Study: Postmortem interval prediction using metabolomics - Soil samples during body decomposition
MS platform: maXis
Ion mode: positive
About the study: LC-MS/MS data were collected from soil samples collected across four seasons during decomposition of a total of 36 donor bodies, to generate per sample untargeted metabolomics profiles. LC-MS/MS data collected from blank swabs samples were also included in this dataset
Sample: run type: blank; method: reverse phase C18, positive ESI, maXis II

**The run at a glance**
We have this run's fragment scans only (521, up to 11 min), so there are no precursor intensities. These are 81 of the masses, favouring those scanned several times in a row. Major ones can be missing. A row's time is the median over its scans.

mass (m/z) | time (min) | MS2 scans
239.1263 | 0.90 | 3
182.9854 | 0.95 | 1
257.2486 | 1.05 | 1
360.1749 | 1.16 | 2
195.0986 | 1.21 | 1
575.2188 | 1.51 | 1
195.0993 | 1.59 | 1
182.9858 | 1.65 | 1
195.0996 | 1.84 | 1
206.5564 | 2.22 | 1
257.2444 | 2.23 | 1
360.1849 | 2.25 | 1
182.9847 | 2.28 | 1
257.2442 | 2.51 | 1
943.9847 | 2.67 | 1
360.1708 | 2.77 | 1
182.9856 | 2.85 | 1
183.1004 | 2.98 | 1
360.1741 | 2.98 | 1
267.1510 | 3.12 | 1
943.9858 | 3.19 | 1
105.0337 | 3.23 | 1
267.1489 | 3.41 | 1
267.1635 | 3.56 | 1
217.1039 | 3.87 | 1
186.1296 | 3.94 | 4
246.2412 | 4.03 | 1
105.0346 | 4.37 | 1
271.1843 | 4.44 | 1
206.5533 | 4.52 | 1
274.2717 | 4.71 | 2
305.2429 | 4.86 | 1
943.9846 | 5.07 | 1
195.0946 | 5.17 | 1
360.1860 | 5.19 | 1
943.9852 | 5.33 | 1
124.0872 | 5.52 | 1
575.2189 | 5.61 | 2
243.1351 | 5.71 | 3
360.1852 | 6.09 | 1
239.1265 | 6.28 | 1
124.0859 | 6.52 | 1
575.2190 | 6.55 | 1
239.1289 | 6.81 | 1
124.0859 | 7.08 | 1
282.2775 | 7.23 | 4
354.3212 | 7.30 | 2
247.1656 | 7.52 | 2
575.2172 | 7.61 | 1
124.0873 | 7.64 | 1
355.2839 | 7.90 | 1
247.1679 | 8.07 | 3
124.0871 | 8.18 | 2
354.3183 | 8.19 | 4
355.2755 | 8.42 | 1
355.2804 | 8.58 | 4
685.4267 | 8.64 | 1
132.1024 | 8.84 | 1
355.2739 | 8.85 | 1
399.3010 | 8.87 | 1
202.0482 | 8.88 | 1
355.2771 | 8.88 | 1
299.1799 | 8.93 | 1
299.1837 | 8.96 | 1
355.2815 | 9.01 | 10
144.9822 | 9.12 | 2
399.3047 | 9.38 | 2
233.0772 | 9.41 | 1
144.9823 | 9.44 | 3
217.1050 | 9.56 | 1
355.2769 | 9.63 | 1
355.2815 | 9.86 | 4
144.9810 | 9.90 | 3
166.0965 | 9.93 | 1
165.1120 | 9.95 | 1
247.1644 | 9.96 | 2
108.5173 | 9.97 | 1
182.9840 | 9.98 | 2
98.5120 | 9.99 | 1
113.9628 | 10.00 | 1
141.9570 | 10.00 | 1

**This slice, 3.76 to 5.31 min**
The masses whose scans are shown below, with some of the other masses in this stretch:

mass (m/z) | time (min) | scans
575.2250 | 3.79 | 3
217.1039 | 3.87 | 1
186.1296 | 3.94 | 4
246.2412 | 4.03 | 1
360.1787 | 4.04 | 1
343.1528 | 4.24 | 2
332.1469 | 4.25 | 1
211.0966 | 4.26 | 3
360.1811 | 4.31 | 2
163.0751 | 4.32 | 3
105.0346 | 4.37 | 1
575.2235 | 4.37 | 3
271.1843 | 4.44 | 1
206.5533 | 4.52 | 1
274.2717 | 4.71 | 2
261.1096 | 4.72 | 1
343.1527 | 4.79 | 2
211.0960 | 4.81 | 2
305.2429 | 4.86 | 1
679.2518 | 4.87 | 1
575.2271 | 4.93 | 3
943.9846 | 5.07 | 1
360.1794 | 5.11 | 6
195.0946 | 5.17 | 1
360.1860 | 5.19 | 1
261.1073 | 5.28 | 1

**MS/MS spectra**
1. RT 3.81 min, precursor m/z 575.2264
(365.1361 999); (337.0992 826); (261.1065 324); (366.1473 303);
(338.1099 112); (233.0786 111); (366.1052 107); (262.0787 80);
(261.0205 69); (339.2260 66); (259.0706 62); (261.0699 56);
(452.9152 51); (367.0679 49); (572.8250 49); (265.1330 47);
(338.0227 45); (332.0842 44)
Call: C31H36NaO9+; most likely C31H36O9 as [M+Na]+. No structure assigned. This scan alone may not settle the call.
Annotated peaks: 259.0706 C16H12NaO2+; 261.1065 C13H18NaO4+

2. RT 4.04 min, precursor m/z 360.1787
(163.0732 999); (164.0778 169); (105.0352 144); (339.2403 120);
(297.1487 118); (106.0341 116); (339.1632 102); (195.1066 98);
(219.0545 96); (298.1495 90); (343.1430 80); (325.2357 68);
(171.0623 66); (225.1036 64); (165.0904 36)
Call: Composition C20H26NO5+; not identified further. This scan alone may not settle the call. Some main peaks are unassigned, so the spectrum may be mixed.

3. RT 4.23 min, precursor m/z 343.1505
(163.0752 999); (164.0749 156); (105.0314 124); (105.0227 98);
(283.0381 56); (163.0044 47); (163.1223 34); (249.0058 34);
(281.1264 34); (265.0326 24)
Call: [M+H]+ of C20H22O5; best candidate, uncertain: Di(propylene glycol) dibenzoate, CC(COCC(C)OC(=O)c1ccccc1)OC(=O)c1ccccc1. Class: Benzene and substituted derivatives. This scan alone may not settle the call.
Annotated peaks: 163.0752 C10H11O2+
Ranked candidates for C20H22O5 [M+H]+: Di(propylene glycol) dibenzoate, CC(COCC(C)OC(=O)c1ccccc1)OC(=O)c1ccccc1 57%; 2-(2-benzoyloxypropoxy)propyl benzoate, CC(COC(=O)c1ccccc1)OCC(C)OC(=O)c1ccccc1 10%; 3-(3-benzoyloxypropoxy)propyl benzoate, O=C(OCCCOCCCOC(=O)c1ccccc1)c1ccccc1 9%; 2-(1-benzoyloxypropan-2-yloxy)propyl benzoate, CC(COC(=O)c1ccccc1)OC(C)COC(=O)c1ccccc1 8%; not listed 16%

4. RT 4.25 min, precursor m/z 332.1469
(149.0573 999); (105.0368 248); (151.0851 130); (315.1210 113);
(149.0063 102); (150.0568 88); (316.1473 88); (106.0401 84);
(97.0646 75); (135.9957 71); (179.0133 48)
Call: Ion formula probably C18H22NO5+. Some main peaks are unassigned, so the spectrum may be mixed.

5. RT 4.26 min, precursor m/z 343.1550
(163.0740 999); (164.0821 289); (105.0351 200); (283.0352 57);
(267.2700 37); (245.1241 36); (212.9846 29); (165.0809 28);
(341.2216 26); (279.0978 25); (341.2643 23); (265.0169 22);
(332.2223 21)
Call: Likely Di(propylene glycol) dibenzoate, CC(COCC(C)OC(=O)c1ccccc1)OC(=O)c1ccccc1 or a close isomer (C20H22O5, [M+H]+). This scan alone may not settle the call.
Annotated peaks: 105.0351 C7H5O+; 163.0740 C10H11O2+
Ranked candidates for C20H22O5 [M+H]+: Di(propylene glycol) dibenzoate, CC(COCC(C)OC(=O)c1ccccc1)OC(=O)c1ccccc1 47%; 2-(2-benzoyloxypropoxy)propyl benzoate, CC(COC(=O)c1ccccc1)OCC(C)OC(=O)c1ccccc1 8%; 3-(3-benzoyloxypropoxy)propyl benzoate, O=C(OCCCOCCCOC(=O)c1ccccc1)c1ccccc1 5%; not listed 40%

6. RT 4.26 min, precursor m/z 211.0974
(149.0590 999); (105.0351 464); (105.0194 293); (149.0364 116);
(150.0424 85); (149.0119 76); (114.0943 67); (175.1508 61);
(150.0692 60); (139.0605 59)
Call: Likely 2-(2-Hydroxyethoxy)ethyl benzoate, O=C(OCCOCCO)c1ccccc1 (C11H14O4, [M+H]+). Class: Benzene and substituted derivatives.
Annotated peaks: 105.0194 C3H5O4+; 105.0351 C7H5O+ benzoyl; 149.0590 C9H9O2+ (*CCOC(=O)c1ccccc1)
Ranked candidates for C11H14O4 [M+H]+: 2-(2-Hydroxyethoxy)ethyl benzoate, O=C(OCCOCCO)c1ccccc1 79%; not listed 21%

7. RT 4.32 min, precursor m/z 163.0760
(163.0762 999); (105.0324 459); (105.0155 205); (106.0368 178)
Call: C10H11O2+; most likely C10H10O2 as [M+H]+. No structure assigned.
Annotated peaks: 105.0324 C7H5O+; 163.0762 C10H11O2+ precursor
Ranked candidates for C10H10O2 [M+H]+: Benzoylacetone, CC(=O)CC(=O)c1ccccc1 34%; Allyl benzoate, C=CCOC(=O)c1ccccc1 16%; not listed 50%

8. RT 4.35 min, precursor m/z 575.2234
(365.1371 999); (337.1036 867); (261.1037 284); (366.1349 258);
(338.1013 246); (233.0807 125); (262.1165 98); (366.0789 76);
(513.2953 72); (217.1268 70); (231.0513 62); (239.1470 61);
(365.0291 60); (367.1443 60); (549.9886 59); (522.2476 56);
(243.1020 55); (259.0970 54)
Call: C31H36NaO9+; most likely C31H36O9 as [M+Na]+. No structure assigned.
Annotated peaks: 231.0513 C9H11O7+; 239.1470 C10H23O6+; 243.1020 C15H15O3+

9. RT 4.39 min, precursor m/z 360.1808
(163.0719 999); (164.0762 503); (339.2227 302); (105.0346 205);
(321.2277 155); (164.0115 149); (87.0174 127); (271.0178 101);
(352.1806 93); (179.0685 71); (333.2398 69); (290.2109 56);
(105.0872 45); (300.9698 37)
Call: Ion formula probably C20H26NO5+. Some main peaks are unassigned, so the spectrum may be mixed.

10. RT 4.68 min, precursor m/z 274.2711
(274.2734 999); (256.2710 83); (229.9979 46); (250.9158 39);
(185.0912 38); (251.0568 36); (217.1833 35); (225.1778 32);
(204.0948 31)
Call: Ion formula probably C16H36NO2+. This scan alone may not settle the call.

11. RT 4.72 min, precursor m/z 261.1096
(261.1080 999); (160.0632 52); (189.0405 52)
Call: Ion formula probably C13H18NaO4+. This ion alone may not settle the call.

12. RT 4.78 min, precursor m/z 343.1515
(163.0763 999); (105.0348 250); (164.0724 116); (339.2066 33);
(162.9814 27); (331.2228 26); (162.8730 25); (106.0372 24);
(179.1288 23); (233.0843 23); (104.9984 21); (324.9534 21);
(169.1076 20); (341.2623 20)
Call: [M+H]+ of C20H22O5; best candidate, uncertain: Di(propylene glycol) dibenzoate, CC(COCC(C)OC(=O)c1ccccc1)OC(=O)c1ccccc1. This scan alone may not settle the call.
Annotated peaks: 105.0348 C7H5O+; 163.0763 C10H11O2+
Ranked candidates for C20H22O5 [M+H]+: Di(propylene glycol) dibenzoate, CC(COCC(C)OC(=O)c1ccccc1)OC(=O)c1ccccc1 54%; 2-(2-benzoyloxypropoxy)propyl benzoate, CC(COC(=O)c1ccccc1)OCC(C)OC(=O)c1ccccc1 7%; 3-(3-benzoyloxypropoxy)propyl benzoate, O=C(OCCCOCCCOC(=O)c1ccccc1)c1ccccc1 6%; not listed 33%

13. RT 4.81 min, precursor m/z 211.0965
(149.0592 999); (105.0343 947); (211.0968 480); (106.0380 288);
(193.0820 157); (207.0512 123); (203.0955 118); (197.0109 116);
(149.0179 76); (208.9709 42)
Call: Likely 2-(2-Hydroxyethoxy)ethyl benzoate, O=C(OCCOCCO)c1ccccc1 (C11H14O4, [M+H]+). Class: Benzene and substituted derivatives. This scan alone may not settle the call.
Annotated peaks: 105.0343 C7H5O+ benzoyl; 149.0592 C9H9O2+ (*CCOC(=O)c1ccccc1); 211.0968 C11H15O4+ precursor
Ranked candidates for C11H14O4 [M+H]+: 2-(2-Hydroxyethoxy)ethyl benzoate, O=C(OCCOCCO)c1ccccc1 77%; not listed 23%

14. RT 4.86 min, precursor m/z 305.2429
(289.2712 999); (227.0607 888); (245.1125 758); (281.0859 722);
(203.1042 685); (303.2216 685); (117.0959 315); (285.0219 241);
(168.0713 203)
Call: Ion formula probably C18H34NaO2+. This ion alone may not settle the call.

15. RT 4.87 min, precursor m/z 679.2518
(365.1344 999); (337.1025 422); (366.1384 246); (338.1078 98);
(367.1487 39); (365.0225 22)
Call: Formula candidates: C33H43O15+ 0.15; C40H39O10+ 0.11.

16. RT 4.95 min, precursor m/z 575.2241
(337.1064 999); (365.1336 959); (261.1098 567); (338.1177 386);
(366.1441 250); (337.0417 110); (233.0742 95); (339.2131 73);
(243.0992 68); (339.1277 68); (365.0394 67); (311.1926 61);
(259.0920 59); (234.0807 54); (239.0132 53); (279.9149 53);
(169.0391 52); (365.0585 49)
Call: C31H36NaO9+; most likely C31H36O9 as [M+Na]+. No structure assigned.
Annotated peaks: 259.0920 C13H16NaO4+; 365.1336 C20H22NaO5+

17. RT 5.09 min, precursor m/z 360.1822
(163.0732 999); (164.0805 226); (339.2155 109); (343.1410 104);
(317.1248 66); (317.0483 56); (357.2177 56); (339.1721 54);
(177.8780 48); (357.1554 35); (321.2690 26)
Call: Composition C20H26NO5+; not identified further. This scan alone may not settle the call. Some main peaks are unassigned, so the spectrum may be mixed.

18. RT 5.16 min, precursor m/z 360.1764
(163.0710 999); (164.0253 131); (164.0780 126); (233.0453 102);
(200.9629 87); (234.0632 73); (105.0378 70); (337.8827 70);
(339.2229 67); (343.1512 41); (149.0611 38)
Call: Composition C20H26NO5+; not identified further. This scan alone may not settle the call. Some main peaks are unassigned, so the spectrum may be mixed.

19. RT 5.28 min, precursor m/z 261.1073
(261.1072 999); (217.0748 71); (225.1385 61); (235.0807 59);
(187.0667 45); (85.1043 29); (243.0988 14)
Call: Ion formula probably C13H18NaO4+. This ion alone may not settle the call.

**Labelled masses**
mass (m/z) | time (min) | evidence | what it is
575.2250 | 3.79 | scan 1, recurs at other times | probably C31H36O9 [M+Na]+ (perhaps background, or a peak's tail)
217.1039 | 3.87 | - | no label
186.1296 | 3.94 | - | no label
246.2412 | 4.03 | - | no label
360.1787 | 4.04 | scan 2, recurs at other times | probably C20H26NO5+ (the spectrum may be mixed) (perhaps background, or a peak's tail)
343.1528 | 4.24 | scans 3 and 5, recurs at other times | likely Di(propylene glycol) dibenzoate or an isomer, C20H22O5 [M+H]+, usually a lab contaminant (perhaps background, or a peak's tail)
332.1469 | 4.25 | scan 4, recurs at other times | tentatively C18H22NO5+ (the spectrum may be mixed) (perhaps background, or a peak's tail)
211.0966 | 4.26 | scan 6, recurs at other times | likely 2-(2-Hydroxyethoxy)ethyl benzoate, C11H14O4 [M+H]+, usually a lab contaminant (perhaps background, or a peak's tail)
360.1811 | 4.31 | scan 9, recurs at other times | tentatively C20H26NO5+ (the spectrum may be mixed) (perhaps background, or a peak's tail)
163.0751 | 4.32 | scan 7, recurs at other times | probably C10H10O2 [M+H]+ (perhaps background, or a peak's tail)
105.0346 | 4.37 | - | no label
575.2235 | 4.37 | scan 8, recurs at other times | probably C31H36O9 [M+Na]+ (perhaps background, or a peak's tail)
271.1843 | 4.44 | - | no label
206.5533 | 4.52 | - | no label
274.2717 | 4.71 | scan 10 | tentatively C16H36NO2+
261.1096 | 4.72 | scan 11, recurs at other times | tentatively C13H18NaO4+ (perhaps background, or a peak's tail)
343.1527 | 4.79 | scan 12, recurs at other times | tentatively Di(propylene glycol) dibenzoate, C20H22O5 [M+H]+, usually a lab contaminant (perhaps background, or a peak's tail)
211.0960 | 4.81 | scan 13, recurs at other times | likely 2-(2-Hydroxyethoxy)ethyl benzoate, C11H14O4 [M+H]+, usually a lab contaminant (perhaps background, or a peak's tail)
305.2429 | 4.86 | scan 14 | tentatively C18H34NaO2+
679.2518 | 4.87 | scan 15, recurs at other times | no label (perhaps background, or a peak's tail)
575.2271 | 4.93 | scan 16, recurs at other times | probably C31H36O9 [M+Na]+ (perhaps background, or a peak's tail)
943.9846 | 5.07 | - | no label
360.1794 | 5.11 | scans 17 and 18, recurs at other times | probably C20H26NO5+ (the spectrum may be mixed) (perhaps background, or a peak's tail)
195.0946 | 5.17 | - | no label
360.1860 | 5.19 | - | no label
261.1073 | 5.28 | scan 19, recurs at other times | tentatively C13H18NaO4+ (perhaps background, or a peak's tail)